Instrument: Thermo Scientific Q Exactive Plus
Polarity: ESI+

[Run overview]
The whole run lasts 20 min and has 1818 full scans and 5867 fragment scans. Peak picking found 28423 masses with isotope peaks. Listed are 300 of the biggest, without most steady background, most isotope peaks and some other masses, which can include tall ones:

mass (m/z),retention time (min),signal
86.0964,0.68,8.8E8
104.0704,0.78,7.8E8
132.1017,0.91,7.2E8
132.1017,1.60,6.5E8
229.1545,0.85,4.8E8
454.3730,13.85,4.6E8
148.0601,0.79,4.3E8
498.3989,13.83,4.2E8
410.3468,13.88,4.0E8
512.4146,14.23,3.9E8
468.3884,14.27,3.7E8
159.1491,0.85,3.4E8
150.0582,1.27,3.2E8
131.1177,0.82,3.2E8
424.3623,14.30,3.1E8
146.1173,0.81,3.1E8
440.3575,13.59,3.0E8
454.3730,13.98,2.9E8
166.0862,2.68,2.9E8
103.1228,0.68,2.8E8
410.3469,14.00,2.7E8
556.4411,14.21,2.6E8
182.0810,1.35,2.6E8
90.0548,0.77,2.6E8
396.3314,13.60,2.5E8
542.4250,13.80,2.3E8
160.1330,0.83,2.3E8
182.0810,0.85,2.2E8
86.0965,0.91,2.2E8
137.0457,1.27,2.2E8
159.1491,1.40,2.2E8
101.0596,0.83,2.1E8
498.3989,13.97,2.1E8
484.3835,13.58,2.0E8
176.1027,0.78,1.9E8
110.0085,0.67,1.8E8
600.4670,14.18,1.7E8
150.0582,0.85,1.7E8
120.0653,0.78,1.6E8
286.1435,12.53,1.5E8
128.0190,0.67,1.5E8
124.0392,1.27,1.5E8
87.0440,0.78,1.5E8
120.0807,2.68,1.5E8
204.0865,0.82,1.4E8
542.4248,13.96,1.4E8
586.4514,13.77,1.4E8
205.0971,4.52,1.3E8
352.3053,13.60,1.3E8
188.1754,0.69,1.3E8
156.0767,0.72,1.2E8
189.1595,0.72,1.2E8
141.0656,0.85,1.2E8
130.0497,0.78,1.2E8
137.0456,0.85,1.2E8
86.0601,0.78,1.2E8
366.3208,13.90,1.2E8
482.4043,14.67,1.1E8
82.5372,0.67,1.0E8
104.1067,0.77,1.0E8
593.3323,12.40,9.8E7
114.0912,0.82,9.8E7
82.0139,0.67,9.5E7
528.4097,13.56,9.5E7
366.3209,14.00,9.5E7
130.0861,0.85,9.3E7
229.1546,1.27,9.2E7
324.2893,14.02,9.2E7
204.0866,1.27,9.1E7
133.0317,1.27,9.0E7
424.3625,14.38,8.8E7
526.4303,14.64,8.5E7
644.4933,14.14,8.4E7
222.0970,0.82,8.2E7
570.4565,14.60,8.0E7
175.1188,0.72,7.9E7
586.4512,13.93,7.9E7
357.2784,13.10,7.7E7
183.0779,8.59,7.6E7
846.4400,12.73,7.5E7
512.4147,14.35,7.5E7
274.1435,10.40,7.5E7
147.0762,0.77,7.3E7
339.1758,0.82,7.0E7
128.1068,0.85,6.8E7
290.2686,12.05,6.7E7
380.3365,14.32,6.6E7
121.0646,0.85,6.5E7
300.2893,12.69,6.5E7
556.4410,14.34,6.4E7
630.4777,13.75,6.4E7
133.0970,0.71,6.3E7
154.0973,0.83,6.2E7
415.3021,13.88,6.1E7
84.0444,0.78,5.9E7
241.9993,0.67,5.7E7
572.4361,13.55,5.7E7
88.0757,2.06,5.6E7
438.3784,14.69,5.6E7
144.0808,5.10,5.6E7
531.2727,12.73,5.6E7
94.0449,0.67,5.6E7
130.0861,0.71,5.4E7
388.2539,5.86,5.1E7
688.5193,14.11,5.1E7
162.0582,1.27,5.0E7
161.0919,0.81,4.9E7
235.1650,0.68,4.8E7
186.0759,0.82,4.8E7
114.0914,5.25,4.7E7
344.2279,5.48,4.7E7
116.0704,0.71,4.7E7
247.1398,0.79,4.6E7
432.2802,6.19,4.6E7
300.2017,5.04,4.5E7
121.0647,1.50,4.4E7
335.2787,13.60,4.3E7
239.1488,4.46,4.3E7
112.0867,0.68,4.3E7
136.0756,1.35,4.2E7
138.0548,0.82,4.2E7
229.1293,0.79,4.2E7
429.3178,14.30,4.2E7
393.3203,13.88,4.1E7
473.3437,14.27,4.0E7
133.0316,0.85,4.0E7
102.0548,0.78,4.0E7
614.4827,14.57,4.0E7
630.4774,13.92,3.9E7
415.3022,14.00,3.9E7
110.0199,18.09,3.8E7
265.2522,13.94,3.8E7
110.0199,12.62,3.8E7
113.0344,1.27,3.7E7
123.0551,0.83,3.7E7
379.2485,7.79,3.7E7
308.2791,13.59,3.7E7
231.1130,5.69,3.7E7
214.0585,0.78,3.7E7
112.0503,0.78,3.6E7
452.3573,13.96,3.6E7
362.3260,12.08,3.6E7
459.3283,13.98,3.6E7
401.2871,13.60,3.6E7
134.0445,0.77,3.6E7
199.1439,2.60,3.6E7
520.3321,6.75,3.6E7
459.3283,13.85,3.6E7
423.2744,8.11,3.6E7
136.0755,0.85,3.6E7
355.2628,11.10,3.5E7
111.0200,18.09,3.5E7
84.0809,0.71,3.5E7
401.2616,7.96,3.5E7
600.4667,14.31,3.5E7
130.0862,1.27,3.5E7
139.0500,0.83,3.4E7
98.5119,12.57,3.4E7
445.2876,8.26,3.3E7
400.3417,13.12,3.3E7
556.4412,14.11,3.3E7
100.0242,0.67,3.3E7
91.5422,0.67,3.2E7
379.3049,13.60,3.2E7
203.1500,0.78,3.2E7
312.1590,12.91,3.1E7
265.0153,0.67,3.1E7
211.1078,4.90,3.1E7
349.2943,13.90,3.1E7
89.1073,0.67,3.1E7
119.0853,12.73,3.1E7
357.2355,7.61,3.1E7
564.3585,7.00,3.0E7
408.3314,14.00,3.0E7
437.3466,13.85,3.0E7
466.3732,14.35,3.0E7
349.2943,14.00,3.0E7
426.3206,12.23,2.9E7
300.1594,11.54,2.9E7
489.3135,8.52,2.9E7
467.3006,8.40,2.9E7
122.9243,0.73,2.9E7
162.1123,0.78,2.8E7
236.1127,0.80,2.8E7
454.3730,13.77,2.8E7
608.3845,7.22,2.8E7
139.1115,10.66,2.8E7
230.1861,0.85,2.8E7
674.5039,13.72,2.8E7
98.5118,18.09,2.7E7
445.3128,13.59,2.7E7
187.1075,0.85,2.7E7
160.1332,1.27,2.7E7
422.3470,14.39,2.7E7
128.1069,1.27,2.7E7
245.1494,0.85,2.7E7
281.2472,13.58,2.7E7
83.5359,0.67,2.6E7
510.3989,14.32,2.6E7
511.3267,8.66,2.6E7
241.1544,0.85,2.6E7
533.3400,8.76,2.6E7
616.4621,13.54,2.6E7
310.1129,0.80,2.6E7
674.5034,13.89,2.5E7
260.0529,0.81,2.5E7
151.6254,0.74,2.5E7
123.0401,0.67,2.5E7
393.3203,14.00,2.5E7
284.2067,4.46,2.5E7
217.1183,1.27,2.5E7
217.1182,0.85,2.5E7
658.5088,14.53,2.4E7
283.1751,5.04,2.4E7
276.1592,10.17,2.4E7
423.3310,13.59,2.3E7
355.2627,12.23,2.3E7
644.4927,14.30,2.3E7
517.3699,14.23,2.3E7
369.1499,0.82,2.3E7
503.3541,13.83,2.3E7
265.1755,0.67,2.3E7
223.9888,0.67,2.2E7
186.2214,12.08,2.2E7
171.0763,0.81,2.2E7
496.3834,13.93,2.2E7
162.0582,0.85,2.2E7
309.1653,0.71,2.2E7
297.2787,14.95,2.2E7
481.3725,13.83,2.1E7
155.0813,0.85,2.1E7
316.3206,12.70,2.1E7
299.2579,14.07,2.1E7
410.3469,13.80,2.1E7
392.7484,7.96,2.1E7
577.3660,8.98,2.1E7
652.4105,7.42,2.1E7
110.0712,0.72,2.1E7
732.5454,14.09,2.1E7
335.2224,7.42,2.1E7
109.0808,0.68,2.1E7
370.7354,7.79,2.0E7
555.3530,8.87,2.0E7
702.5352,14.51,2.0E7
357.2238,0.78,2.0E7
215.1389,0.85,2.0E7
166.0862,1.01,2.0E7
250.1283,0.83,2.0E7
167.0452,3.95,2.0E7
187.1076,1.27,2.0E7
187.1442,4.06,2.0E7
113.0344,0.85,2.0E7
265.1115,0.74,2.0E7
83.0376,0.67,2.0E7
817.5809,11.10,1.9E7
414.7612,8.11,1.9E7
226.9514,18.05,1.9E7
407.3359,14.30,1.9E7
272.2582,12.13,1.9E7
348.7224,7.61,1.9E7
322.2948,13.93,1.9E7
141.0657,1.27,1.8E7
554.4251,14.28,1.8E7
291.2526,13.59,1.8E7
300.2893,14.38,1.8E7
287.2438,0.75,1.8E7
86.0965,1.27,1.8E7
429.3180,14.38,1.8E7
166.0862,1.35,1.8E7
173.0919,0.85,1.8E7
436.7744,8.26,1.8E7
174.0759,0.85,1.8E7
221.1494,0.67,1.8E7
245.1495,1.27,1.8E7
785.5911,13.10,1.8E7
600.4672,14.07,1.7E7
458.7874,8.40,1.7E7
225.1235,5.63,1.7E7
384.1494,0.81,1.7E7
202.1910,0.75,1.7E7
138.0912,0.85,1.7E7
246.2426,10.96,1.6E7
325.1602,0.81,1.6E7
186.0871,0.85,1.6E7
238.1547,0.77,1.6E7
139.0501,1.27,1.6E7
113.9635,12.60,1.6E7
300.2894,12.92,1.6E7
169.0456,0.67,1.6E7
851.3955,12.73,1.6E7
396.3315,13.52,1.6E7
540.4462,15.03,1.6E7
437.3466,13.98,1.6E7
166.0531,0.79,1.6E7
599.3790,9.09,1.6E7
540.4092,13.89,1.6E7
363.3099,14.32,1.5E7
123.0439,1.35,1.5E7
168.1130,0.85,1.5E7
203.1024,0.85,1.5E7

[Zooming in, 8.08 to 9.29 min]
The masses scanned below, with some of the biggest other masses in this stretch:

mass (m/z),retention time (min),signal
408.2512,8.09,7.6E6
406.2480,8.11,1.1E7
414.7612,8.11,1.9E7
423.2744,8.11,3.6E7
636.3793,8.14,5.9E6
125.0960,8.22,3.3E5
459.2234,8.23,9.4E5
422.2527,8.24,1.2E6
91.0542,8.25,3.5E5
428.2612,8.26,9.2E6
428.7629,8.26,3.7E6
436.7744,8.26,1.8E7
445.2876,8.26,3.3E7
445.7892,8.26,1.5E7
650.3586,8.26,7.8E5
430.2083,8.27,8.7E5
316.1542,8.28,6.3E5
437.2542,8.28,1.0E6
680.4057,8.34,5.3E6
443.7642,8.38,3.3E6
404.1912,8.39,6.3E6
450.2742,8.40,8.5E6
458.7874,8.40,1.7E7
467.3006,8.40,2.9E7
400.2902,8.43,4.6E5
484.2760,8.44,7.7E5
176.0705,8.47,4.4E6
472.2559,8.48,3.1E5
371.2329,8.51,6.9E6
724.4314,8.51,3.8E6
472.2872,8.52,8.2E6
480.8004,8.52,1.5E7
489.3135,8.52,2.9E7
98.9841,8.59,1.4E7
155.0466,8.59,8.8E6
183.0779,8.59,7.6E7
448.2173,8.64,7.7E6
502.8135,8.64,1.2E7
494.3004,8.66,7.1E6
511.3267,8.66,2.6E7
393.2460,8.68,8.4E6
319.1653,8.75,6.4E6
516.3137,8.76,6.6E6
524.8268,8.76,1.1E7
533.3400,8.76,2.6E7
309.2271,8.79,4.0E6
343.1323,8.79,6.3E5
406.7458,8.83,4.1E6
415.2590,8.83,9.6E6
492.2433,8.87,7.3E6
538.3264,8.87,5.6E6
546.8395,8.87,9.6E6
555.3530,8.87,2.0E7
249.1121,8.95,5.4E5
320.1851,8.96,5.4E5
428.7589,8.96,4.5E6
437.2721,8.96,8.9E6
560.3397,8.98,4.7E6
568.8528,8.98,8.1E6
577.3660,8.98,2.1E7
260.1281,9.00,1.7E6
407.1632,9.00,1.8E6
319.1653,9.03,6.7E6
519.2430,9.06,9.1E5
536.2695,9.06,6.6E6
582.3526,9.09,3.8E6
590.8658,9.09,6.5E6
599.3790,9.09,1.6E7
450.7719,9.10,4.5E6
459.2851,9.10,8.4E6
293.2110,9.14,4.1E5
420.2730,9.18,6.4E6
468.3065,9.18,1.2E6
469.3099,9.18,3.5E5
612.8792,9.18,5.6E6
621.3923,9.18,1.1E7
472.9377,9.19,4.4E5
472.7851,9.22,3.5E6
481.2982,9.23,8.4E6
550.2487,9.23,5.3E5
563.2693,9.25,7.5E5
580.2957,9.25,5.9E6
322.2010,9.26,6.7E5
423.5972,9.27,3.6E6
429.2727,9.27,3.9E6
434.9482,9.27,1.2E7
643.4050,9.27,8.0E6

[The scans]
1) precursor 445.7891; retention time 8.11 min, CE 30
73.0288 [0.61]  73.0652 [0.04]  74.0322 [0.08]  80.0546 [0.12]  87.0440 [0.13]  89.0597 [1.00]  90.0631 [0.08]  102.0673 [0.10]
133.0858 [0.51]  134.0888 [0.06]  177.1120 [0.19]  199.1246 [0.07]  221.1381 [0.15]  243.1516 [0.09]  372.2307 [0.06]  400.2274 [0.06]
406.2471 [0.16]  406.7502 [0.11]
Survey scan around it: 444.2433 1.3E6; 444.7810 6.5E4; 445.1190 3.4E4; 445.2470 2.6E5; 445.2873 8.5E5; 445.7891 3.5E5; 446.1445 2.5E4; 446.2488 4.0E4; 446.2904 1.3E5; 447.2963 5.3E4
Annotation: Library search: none. Formula: undetermined. Small ions: 133.0858 C6H13O3+, 89.0597 C4H9O2+, 87.0440 C4H7O2+, 73.0288 C3H5O2+. Commonly read as 133.0858 (polyethylene glycol unit), 89.0597 (polyethylene glycol unit), though other structures fit. The spectrum may be mixed.

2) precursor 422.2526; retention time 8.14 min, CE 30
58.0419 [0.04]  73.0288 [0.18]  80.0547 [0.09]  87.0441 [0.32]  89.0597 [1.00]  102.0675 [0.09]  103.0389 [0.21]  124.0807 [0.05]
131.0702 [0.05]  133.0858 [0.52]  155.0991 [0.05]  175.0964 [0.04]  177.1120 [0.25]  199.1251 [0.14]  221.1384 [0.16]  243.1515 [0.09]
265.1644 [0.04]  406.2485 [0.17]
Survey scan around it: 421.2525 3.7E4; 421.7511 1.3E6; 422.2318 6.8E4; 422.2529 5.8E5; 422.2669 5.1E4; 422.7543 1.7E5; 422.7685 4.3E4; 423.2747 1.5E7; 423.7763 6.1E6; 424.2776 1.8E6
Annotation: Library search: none. Tentative formulas, best first: C23H36NO6+ 0.22. Small ions: 133.0858 C6H13O3+, 103.0389 C4H7O3+, 89.0597 C4H9O2+, 87.0441 C4H7O2+, 73.0288 C3H5O2+. Commonly read as 133.0858 (polyethylene glycol unit), 89.0597 (polyethylene glycol unit), though other structures fit. The spectrum may be mixed.

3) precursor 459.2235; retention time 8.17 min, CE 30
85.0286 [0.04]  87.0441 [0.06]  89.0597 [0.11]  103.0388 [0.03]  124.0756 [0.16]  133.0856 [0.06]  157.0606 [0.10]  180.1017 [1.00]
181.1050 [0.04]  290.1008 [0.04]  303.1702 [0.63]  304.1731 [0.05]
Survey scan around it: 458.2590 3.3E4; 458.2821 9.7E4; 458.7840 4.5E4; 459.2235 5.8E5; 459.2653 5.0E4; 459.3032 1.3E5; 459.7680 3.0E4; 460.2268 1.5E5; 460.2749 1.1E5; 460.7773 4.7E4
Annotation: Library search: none. Tentative formulas, best first: C23H31N4O6+ 0.56. Top candidate: [M+H]+ of C23H30N4O6. If C23H31N4O6+: assigned ions: 303.1702 C17H23N2O3+, 180.1017 C10H14NO2+, 157.0606 C6H9N2O3+, 124.0756 C7H10NO+.

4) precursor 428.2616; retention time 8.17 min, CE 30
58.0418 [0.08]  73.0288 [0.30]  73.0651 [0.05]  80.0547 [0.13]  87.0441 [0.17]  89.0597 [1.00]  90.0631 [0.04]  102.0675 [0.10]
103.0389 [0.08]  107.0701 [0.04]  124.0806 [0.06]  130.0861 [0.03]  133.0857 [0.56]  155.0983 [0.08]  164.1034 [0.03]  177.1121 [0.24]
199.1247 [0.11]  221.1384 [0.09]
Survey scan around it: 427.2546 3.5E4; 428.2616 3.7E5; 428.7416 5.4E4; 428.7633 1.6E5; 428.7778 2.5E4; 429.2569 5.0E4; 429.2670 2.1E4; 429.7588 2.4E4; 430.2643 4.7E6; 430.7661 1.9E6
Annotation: Reads as multiply charged ion. Another ion of the same compound would help confirm this.

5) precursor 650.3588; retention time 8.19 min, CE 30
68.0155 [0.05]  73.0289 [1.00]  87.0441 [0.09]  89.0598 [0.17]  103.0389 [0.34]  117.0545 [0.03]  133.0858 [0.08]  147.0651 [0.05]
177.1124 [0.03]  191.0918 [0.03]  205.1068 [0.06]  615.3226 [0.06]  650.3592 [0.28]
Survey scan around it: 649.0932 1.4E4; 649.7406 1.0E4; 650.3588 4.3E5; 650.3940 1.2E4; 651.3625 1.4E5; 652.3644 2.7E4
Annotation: Fragments: 103.0389 C4H7O3+, 89.0598 C4H9O2+, 73.0289 C3H5O2+. C27H56NO16+; most likely C27H52O16 as [M+NH4]+. No structure assigned.
Possible structures for C27H52O16 [M+NH4]+ (probability): COC(=O)COCCOCCOCCOCCOCCOCCOCCOCCOCCOCCOCCOCC(=O)O: 0.15; O=COCCOCCOCCOCCOCCOCCOCCOCCOCCOCCOCCOCCOCC(=O)O (in silico): 0.12; not listed: 0.73

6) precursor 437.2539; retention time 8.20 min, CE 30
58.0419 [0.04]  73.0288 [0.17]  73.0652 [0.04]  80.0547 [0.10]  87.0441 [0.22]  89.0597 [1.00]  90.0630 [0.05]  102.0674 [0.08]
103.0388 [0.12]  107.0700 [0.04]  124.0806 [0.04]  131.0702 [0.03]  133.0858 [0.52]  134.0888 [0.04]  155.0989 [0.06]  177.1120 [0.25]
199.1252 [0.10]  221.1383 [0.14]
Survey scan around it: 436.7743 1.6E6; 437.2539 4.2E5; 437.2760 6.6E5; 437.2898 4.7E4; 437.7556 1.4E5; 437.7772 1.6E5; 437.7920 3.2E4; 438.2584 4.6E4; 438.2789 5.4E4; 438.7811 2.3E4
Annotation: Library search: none. Formula: undetermined. Small ions: 133.0858 C6H13O3+, 103.0388 C4H7O3+, 89.0597 C4H9O2+, 87.0441 C4H7O2+, 73.0288 C3H5O2+. Commonly read as 133.0858 (polyethylene glycol unit), 89.0597 (polyethylene glycol unit), though other structures fit. The spectrum may be mixed.

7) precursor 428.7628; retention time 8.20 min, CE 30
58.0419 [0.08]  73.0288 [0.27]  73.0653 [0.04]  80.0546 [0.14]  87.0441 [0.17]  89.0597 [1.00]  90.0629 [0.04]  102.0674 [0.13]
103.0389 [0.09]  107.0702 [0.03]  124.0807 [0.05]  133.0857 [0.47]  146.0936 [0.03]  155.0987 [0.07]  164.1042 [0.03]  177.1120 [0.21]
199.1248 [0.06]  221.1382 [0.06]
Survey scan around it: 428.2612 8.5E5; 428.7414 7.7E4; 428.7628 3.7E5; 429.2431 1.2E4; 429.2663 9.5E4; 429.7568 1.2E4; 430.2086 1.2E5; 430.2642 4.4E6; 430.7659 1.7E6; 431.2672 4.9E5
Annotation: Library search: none. Formula: undetermined. Small ions: 133.0857 C6H13O3+, 103.0389 C4H7O3+, 89.0597 C4H9O2+, 87.0441 C4H7O2+, 73.0288 C3H5O2+. Commonly read as 133.0857 (polyethylene glycol unit), 89.0597 (polyethylene glycol unit), though other structures fit. The spectrum may be mixed.

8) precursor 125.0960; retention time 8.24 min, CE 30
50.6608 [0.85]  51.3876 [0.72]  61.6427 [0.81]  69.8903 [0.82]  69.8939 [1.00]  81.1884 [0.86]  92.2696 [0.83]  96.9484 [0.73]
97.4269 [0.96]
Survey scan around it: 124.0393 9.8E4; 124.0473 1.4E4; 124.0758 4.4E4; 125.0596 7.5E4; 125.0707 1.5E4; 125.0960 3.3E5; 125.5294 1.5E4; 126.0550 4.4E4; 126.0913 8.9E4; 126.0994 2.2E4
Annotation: Ion formula probably C8H13O+. Much of the strong signal is not assigned to this ion.

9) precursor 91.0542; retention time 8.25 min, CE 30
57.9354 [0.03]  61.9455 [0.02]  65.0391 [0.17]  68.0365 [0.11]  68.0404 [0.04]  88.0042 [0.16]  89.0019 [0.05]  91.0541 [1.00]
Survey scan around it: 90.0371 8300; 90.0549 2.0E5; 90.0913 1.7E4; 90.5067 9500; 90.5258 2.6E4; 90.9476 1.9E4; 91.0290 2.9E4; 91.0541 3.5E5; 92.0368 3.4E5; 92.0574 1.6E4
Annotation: Ion formula probably C7H7+.

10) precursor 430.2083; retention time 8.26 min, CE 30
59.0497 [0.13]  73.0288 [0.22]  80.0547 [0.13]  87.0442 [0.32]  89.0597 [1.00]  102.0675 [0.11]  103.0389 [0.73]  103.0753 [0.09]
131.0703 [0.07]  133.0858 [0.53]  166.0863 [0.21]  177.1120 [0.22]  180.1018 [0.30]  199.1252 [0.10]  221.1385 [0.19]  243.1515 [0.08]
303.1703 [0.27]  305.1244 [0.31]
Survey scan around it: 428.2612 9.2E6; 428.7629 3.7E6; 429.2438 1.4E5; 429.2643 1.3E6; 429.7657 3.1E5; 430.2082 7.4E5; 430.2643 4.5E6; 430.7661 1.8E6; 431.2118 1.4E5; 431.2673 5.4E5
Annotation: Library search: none. Formula: undetermined. Small ions: 133.0858 C6H13O3+, 103.0389 C4H7O3+, 89.0597 C4H9O2+, 87.0442 C4H7O2+, 73.0288 C3H5O2+. Commonly read as 133.0858 (polyethylene glycol unit), 89.0597 (polyethylene glycol unit), though other structures fit. The spectrum may be mixed.

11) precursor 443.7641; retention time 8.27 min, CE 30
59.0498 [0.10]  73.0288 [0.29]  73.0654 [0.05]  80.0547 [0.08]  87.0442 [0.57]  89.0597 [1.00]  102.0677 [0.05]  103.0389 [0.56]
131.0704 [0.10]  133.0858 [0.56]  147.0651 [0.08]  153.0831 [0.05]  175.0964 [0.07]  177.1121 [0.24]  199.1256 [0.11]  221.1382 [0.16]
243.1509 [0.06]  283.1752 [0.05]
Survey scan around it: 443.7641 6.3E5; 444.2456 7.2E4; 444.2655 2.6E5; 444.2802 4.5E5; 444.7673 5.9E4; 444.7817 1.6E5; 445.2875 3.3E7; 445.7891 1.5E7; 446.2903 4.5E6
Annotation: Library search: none. Formula: undetermined. Small ions: 133.0858 C6H13O3+, 103.0389 C4H7O3+, 89.0597 C4H9O2+, 87.0442 C4H7O2+, 73.0288 C3H5O2+. Commonly read as 133.0858 (polyethylene glycol unit), 89.0597 (polyethylene glycol unit), though other structures fit. The spectrum may be mixed.

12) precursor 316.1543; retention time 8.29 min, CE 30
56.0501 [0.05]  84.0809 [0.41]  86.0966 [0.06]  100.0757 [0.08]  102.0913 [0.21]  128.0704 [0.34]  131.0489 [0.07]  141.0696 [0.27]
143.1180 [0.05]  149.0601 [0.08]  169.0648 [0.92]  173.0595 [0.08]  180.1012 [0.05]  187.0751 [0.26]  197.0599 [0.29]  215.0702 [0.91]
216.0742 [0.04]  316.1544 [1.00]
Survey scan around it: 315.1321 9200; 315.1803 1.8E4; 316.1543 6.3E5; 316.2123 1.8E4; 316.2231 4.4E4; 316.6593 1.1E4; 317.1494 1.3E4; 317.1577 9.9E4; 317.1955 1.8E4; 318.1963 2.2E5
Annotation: Fragment formulas: 215.0702 C13H11O3+, 197.0599 C13H9O2+, 169.0648 C12H9O+, 141.0696 C11H9+, 128.0704 C6H10NO2+, 84.0809 C5H10N+. C18H22NO4+; most likely C18H21NO4 as [M+H]+. No structure assigned.

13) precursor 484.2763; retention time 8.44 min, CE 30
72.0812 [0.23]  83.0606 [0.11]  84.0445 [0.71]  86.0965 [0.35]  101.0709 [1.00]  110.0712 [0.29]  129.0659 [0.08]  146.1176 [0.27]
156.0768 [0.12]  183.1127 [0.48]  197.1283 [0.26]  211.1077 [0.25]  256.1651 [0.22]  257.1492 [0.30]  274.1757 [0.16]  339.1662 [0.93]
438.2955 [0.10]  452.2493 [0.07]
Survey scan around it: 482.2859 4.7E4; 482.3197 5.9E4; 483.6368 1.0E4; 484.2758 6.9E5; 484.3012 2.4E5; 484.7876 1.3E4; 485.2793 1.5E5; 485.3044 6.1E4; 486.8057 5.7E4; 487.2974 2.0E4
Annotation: Peaks explained: 339.1662 C15H23N4O5+, 101.0709 C4H9N2O+. C22H38N5O7+; most likely C22H37N5O7 as [M+H]+. No structure assigned.

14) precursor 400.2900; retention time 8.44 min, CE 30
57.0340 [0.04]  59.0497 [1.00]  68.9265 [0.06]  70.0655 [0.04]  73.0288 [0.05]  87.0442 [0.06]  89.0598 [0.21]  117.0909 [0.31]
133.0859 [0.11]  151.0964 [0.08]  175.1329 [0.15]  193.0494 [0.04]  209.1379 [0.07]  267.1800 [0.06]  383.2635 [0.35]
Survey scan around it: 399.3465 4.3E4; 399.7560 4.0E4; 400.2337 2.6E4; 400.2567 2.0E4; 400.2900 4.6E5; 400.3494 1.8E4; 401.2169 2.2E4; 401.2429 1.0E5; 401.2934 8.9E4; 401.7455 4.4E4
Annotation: Fragment formulas: 383.2635 C18H39O8+, 59.0497 C3H7O+. C18H42NO8+; most likely C18H38O8 as [M+NH4]+. No structure assigned.
Possible structures for C18H38O8 [M+NH4]+ (probability): CC(CO)OCC(C)OCC(C)OCC(C)OCCOCCOCCO (in silico): 0.17; not listed: 0.83

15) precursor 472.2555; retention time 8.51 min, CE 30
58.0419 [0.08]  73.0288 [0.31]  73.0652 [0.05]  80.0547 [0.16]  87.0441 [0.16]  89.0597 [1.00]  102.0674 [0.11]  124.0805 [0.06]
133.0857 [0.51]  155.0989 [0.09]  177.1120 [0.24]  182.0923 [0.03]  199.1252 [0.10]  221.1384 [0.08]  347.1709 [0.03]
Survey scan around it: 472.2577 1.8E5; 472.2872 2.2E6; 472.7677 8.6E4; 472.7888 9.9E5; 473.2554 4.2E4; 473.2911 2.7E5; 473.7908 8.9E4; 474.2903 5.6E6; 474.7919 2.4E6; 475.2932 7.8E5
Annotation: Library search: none. Formula: undetermined. Small ions: 133.0857 C6H13O3+, 89.0597 C4H9O2+, 87.0441 C4H7O2+, 73.0288 C3H5O2+. Commonly read as 133.0857 (polyethylene glycol unit), 89.0597 (polyethylene glycol unit), though other structures fit. The spectrum may be mixed.

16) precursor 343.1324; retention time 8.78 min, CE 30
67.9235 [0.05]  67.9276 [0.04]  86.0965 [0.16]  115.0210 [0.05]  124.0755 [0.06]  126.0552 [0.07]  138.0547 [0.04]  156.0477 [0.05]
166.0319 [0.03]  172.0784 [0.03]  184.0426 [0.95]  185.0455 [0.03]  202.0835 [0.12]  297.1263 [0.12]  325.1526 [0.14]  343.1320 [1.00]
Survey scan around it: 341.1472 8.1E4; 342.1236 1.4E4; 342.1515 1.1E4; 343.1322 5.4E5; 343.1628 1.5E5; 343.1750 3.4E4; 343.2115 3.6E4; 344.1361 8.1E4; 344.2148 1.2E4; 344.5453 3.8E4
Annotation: C15H23N2O5S+; most likely C15H22N2O5S as [M+H]+. No structure assigned.

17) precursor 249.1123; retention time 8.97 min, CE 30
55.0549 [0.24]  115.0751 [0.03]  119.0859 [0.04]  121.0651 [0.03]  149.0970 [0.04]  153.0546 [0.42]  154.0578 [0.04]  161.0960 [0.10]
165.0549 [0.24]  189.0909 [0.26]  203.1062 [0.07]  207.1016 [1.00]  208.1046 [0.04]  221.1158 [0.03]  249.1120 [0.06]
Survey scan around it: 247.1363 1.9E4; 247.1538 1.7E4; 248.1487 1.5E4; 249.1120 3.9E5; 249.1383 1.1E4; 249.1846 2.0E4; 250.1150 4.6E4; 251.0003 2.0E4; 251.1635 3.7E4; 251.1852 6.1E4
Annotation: Assigned ions: 207.1016 C12H15O3+, 153.0546 C8H9O3+. Ion formula C14H17O4+; adduct and structure open.

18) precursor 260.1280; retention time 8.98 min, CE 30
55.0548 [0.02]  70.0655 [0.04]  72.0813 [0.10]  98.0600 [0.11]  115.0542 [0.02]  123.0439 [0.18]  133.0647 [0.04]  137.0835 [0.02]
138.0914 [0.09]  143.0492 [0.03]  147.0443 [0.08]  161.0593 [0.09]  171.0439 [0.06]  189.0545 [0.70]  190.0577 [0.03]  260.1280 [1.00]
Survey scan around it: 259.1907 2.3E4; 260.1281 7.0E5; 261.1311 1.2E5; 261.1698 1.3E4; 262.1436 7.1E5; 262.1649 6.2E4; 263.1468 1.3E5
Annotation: Fragments: 189.0545 C11H9O3+, 123.0439 C7H7O2+. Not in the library, but it fragments like Piperyline (O=C(C=CC=Cc1ccc2c(c1)OCO2)N1CCCC1) offset by -12.0000 = -C. So [M+H]+ of C15H17NO3. The scaffold is a hypothesis.

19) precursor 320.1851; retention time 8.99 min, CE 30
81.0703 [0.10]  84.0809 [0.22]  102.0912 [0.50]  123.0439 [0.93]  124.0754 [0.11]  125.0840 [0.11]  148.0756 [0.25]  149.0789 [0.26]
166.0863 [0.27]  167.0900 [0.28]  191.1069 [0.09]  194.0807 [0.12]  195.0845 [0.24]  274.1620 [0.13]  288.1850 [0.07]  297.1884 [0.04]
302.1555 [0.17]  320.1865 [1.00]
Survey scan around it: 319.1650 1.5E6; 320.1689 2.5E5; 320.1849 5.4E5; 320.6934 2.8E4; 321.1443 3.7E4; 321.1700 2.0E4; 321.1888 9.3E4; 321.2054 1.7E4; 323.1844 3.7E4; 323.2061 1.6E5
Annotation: Fragments: 123.0439 C7H7O2+, 102.0912 C5H12NO+. Ion formula probably C18H26NO4+.
Possible structures for C18H22O4 [M+NH4]+ (probability): Nordihydroguaiaretic acid, CC(Cc1ccc(O)c(O)c1)C(C)Cc1ccc(O)c(O)c1: 0.10; not listed: 0.90

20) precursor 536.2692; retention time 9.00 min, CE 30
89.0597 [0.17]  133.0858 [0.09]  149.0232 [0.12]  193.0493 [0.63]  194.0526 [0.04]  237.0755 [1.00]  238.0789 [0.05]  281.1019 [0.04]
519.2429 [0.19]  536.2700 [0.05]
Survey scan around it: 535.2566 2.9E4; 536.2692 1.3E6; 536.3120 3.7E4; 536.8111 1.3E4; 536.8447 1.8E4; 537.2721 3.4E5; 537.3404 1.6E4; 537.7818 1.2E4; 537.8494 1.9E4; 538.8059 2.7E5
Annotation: Fragments: 519.2429 C24H39O12+, 237.0755 C12H13O5+, 193.0493 C10H9O4+, 149.0232 C8H5O3+, 133.0858 C6H13O3+, 89.0597 C4H9O2+. C24H42NO12+; most likely C24H38O12 as [M+NH4]+. No structure assigned.
Possible structures for C24H38O12 [M+NH4]+ (probability): O=C(OCCOCCOCCOCCO)c1ccc(C(=O)OCCOCCOCCOCCO)cc1: 0.49; O=C(OCCOCCOCCOCCO)c1ccccc1C(=O)OCCOCCOCCOCCO: 0.11; not listed: 0.40

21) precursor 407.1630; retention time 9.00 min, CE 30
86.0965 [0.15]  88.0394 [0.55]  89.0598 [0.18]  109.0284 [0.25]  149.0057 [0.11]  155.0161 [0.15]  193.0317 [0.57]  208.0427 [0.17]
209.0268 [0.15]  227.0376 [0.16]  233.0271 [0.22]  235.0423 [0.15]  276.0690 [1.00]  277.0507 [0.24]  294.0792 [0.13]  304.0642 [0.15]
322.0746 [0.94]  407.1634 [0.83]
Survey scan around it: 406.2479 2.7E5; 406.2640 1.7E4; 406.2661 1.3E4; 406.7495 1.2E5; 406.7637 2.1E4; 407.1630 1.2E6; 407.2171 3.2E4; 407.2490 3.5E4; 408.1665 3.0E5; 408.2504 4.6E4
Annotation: Assigned product ions: 322.0746 C15H16NO5S+, 276.0690 C14H14NO3S+, 193.0317 C10H9O2S+. C20H27N2O5S+; most likely C20H26N2O5S as [M+H]+. No structure assigned.

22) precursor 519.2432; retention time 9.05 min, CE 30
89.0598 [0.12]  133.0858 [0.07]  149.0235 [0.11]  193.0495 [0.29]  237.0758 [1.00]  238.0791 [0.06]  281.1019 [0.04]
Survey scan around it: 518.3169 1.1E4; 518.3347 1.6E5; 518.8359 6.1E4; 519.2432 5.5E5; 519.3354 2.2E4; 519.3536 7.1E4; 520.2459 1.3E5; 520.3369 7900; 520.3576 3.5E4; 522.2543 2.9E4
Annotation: Appears at about the same time as scan 20, and together they fit one molecule, C24H38O12, as [M+NH4]+ there and [M+H]+ here. Assigned ions: 281.1019 C14H17O6+, 237.0758 C12H13O5+, 193.0495 C10H9O4+, 149.0235 C8H5O3+, 133.0858 C6H13O3+, 89.0598 C4H9O2+. [M+H]+ of C24H38O12; a weak lead is O=C(OCCOCCOCCOCCO)c1ccc(C(=O)OCCOCCOCCOCCO)cc1 or something close to it. Likely class: Benzene and substituted derivatives.
Possible structures for C24H38O12 [M+H]+ (probability): O=C(OCCOCCOCCOCCO)c1ccc(C(=O)OCCOCCOCCOCCO)cc1: 0.39; O=C(OCCOCCOCCOCCO)c1ccccc1C(=O)OCCOCCOCCOCCO: 0.14; not listed: 0.47

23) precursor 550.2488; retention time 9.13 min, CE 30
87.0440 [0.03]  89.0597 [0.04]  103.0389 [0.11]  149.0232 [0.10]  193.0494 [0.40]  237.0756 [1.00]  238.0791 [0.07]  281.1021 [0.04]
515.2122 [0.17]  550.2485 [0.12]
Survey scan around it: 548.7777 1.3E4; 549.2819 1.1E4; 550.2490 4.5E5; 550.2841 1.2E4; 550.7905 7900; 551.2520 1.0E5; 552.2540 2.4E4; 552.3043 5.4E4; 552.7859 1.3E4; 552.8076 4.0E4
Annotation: Fragments: 515.2122 C24H35O12+, 237.0756 C12H13O5+, 193.0494 C10H9O4+, 149.0232 C8H5O3+, 103.0389 C4H7O3+, 89.0597 C4H9O2+. C24H40NO13+; most likely C24H36O13 as [M+NH4]+. No structure assigned.

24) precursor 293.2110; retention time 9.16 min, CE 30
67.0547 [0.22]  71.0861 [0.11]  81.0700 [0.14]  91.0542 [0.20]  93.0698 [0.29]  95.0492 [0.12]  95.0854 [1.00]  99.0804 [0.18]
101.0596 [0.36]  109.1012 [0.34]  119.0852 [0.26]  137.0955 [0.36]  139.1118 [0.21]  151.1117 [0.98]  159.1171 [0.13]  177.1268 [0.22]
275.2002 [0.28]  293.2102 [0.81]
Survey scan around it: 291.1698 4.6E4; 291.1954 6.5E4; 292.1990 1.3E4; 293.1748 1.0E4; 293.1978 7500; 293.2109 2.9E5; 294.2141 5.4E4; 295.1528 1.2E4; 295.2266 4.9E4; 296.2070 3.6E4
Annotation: Fragments: 151.1117 C10H15O+, 137.0955 C9H13O+, 109.1012 C8H13+, 101.0596 C5H9O2+, 95.0854 C7H11+, 93.0698 C7H9+. Ion formula C18H29O3+; adduct and structure open.
Possible structures for C18H28O3 [M+H]+ (probability): CCCCCc1ccc(C=CCCCCCCC(=O)O)o1 (in silico): 0.12; not listed: 0.88

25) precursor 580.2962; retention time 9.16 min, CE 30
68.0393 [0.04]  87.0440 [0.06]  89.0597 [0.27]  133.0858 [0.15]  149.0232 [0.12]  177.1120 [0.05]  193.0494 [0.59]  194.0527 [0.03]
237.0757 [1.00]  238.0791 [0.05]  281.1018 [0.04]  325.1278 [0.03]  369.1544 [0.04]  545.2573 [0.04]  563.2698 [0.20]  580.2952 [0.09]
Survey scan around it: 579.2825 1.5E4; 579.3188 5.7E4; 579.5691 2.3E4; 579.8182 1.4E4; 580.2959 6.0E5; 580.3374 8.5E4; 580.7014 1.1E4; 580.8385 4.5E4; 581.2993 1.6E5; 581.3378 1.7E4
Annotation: Fragment formulas: 237.0757 C12H13O5+, 193.0494 C10H9O4+, 89.0597 C4H9O2+. C26H46NO13+; most likely C26H42O13 as [M+NH4]+. No structure assigned.

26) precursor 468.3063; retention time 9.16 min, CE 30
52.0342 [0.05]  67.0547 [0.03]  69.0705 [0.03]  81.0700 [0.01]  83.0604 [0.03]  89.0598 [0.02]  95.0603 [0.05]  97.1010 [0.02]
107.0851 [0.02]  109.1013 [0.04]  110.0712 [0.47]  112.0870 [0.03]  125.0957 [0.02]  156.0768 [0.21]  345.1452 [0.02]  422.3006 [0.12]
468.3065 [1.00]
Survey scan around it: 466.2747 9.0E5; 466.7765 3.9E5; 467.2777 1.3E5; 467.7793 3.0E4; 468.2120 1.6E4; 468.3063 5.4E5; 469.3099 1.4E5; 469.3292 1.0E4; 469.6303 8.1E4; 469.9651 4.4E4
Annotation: Peaks explained: 422.3006 C23H40N3O4+, 156.0768 C6H10N3O2+, 110.0712 C5H8N3+. C24H42N3O6+; most likely C24H41N3O6 as [M+H]+. No structure assigned.

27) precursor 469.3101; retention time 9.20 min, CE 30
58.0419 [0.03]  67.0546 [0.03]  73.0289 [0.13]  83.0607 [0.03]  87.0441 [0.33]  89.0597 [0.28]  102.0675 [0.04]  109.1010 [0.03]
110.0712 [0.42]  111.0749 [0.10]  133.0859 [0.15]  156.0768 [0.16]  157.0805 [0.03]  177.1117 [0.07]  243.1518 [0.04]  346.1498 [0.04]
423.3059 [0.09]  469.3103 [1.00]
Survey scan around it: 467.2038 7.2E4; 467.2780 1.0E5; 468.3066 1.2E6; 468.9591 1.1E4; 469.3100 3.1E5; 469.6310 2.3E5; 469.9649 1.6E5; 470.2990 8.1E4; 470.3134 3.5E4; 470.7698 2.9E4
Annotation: C24H42N3O6+; most likely C24H41N3O6 as [M+H]+. No structure assigned. What was isolated is the M+1 isotope of that ion. The spectrum may be mixed.

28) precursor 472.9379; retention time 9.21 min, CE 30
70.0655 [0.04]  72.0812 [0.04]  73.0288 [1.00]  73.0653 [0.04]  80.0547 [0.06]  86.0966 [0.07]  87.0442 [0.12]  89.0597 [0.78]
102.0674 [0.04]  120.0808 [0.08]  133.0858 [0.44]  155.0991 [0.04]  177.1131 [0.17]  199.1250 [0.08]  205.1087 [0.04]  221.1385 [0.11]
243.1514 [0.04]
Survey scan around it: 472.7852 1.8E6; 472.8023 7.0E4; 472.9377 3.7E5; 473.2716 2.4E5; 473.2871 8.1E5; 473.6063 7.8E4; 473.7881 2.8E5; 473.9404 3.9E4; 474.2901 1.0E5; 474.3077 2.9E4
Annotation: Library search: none. Formula: undetermined. Small ions: 133.0858 C6H13O3+, 120.0808 C8H10N+, 89.0597 C4H9O2+, 87.0442 C4H7O2+, 73.0288 C3H5O2+. Commonly read as 133.0858 (polyethylene glycol unit), 89.0597 (polyethylene glycol unit), though other structures fit. The spectrum may be mixed.

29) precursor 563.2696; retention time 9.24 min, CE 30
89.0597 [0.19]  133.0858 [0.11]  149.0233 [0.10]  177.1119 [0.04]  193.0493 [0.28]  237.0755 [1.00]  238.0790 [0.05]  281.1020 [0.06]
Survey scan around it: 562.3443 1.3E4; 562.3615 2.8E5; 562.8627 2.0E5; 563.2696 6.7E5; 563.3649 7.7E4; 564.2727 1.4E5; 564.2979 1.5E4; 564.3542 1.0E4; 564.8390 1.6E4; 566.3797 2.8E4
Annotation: Elutes with scan 25, and the two masses fit one molecule, C26H42O13, as [M+NH4]+ there and [M+H]+ here. So this ion is probably C26H43O13+.
Possible structures for C26H42O13 [M+H]+ (probability): O=C(OCCOCCOCCOCCO)c1ccc(C(=O)OCCOCCOCCOCCOCCO)cc1 (in silico): 0.09; O=C(OCCOCCOCCOCCO)c1ccccc1C(=O)OCCOCCOCCOCCOCCO (in silico): 0.05; not listed: 0.86

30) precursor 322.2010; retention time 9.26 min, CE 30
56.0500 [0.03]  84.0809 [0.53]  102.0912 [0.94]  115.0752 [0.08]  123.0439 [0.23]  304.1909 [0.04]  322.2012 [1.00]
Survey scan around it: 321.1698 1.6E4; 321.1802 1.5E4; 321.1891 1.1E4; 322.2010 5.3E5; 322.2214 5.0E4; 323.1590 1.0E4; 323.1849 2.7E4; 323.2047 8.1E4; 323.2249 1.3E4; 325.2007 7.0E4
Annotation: Ion formula C18H28NO4+; adduct and structure open.

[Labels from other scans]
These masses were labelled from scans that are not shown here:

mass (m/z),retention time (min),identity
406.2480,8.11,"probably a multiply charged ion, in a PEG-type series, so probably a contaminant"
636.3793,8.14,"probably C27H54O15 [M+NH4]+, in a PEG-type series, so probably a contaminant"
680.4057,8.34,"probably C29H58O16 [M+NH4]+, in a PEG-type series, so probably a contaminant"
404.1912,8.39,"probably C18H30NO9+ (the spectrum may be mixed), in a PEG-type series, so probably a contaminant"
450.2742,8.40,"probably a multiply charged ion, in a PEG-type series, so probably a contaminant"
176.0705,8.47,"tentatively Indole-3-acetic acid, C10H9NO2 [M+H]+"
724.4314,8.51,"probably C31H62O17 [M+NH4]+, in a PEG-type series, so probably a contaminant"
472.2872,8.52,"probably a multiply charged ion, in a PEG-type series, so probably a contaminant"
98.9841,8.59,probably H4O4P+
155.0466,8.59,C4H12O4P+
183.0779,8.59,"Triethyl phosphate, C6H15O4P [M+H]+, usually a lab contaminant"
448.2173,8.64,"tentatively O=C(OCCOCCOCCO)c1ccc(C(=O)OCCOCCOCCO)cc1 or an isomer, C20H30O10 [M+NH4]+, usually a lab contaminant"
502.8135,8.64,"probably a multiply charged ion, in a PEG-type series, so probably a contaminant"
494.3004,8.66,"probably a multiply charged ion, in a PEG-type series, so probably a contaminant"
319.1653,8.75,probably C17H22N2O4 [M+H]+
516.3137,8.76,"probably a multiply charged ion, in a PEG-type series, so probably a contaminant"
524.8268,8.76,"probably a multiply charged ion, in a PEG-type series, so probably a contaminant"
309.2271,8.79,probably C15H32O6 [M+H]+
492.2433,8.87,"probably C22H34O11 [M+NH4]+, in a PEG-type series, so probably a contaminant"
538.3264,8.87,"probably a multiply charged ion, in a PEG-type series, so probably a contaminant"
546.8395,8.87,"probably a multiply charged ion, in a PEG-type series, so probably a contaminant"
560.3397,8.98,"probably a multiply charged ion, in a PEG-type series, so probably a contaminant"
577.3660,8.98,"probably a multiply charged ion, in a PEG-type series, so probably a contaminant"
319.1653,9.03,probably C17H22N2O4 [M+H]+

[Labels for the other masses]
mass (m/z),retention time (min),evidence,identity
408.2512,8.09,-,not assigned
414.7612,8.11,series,"likely a PEG-type polymer or detergent, in a series 44.026 Da apart in neutral mass"
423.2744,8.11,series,"likely a PEG-type polymer or detergent, in a series 44.026 Da apart in neutral mass"
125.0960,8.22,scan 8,tentatively C8H13O+ (the spectrum may be mixed)
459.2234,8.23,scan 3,not assigned
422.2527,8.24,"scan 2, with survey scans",probably an isotope peak of 421.7510
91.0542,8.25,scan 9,tentatively C7H7+
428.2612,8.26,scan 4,"probably a multiply charged ion, in a PEG-type series, so probably a contaminant"
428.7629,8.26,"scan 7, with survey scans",probably an isotope peak of 428.2612
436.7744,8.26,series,"likely a PEG-type polymer or detergent, in a series 44.026 Da apart in neutral mass"
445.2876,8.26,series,"likely a PEG-type polymer or detergent, in a series 44.026 Da apart in neutral mass"
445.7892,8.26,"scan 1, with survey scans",probably an isotope peak of 445.2876
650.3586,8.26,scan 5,probably C27H52O16 [M+NH4]+
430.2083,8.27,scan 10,not assigned
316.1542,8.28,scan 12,probably C18H21NO4 [M+H]+
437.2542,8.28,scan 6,not assigned
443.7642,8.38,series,"likely a PEG-type polymer or detergent, in a series 44.026 Da apart in neutral mass"
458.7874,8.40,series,"likely a PEG-type polymer or detergent, in a series 44.026 Da apart in neutral mass"
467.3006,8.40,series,"likely a PEG-type polymer or detergent, in a series 44.026 Da apart in neutral mass"
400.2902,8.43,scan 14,probably C18H38O8 [M+NH4]+
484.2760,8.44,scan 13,probably C22H37N5O7 [M+H]+
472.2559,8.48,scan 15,not assigned
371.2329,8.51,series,"likely a PEG-type polymer or detergent, in a series 44.026 Da apart in neutral mass"
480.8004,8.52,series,"likely a PEG-type polymer or detergent, in a series 44.026 Da apart in neutral mass"
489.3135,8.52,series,"likely a PEG-type polymer or detergent, in a series 44.026 Da apart in neutral mass"
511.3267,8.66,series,"likely a PEG-type polymer or detergent, in a series 44.026 Da apart in neutral mass"
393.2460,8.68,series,"likely a PEG-type polymer or detergent, in a series 44.026 Da apart in neutral mass"
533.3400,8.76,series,"likely a PEG-type polymer or detergent, in a series 44.026 Da apart in neutral mass"
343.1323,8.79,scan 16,probably C15H22N2O5S [M+H]+
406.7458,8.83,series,"likely a PEG-type polymer or detergent, in a series 44.026 Da apart in neutral mass"
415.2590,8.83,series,"likely a PEG-type polymer or detergent, in a series 44.026 Da apart in neutral mass"
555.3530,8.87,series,"likely a PEG-type polymer or detergent, in a series 44.026 Da apart in neutral mass"
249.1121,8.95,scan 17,C14H17O4+
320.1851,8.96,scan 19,tentatively C18H26NO4+
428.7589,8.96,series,"likely a PEG-type polymer or detergent, in a series 44.026 Da apart in neutral mass"
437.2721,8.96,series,"likely a PEG-type polymer or detergent, in a series 44.026 Da apart in neutral mass"
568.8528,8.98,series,"likely a PEG-type polymer or detergent, in a series 44.026 Da apart in neutral mass"
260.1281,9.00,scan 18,probably C15H17NO3 [M+H]+
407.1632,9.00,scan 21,probably C20H26N2O5S [M+H]+
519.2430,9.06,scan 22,"tentatively O=C(OCCOCCOCCOCCO)c1ccc(C(=O)OCCOCCOCCOCCO)cc1 or an isomer, C24H38O12 [M+H]+, usually a lab contaminant"
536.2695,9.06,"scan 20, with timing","probably [M+NH4]+ of the molecule that gives 519.2430 (C24H38O12), usually a lab contaminant"
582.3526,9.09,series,"likely a PEG-type polymer or detergent, in a series 44.026 Da apart in neutral mass"
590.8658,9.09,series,"likely a PEG-type polymer or detergent, in a series 44.026 Da apart in neutral mass"
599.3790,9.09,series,"likely a PEG-type polymer or detergent, in a series 44.026 Da apart in neutral mass"
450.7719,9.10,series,"likely a PEG-type polymer or detergent, in a series 44.026 Da apart in neutral mass"
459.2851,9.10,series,"likely a PEG-type polymer or detergent, in a series 44.026 Da apart in neutral mass"
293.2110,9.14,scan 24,C18H29O3+
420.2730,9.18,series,"likely a PEG-type polymer or detergent, in a series 44.026 Da apart in neutral mass"
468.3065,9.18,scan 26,probably C24H41N3O6 [M+H]+
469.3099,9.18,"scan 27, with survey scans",probably an isotope peak of 468.3065
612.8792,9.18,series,"likely a PEG-type polymer or detergent, in a series 44.026 Da apart in neutral mass"
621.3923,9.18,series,"likely a PEG-type polymer or detergent, in a series 44.026 Da apart in neutral mass"
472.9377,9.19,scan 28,not assigned
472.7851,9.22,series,"likely a PEG-type polymer or detergent, in a series 44.026 Da apart in neutral mass"
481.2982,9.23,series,"likely a PEG-type polymer or detergent, in a series 44.026 Da apart in neutral mass"
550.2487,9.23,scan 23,probably C24H36O13 [M+NH4]+
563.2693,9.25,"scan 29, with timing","probably [M+H]+ of the molecule that gives 580.2957 (C26H42O13), in a PEG-type series, so probably a contaminant"
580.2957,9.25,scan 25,"probably C26H42O13 [M+NH4]+, in a PEG-type series, so probably a contaminant"
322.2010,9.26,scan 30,C18H28NO4+
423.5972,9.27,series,"likely a PEG-type polymer or detergent, in a series 44.026 Da apart in neutral mass"
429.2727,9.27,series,"likely a PEG-type polymer or detergent, in a series 44.026 Da apart in neutral mass"
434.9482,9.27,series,"likely a PEG-type polymer or detergent, in a series 44.026 Da apart in neutral mass"
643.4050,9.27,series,"likely a PEG-type polymer or detergent, in a series 44.026 Da apart in neutral mass"

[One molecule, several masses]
- At 9.06 min, 2 masses probably come from one molecule, tentatively O=C(OCCOCCOCCOCCO)c1ccc(C(=O)OCCOCCOCCOCCO)cc1 or an isomer (C24H38O12), usually a lab contaminant: 519.2430 [M+H]+ and 536.2695 [M+NH4]+.
- At 9.25 min, 2 masses probably come from one molecule, C26H42O13, in a PEG-type series, so probably a contaminant: 580.2957 [M+NH4]+ and 563.2693 [M+H]+.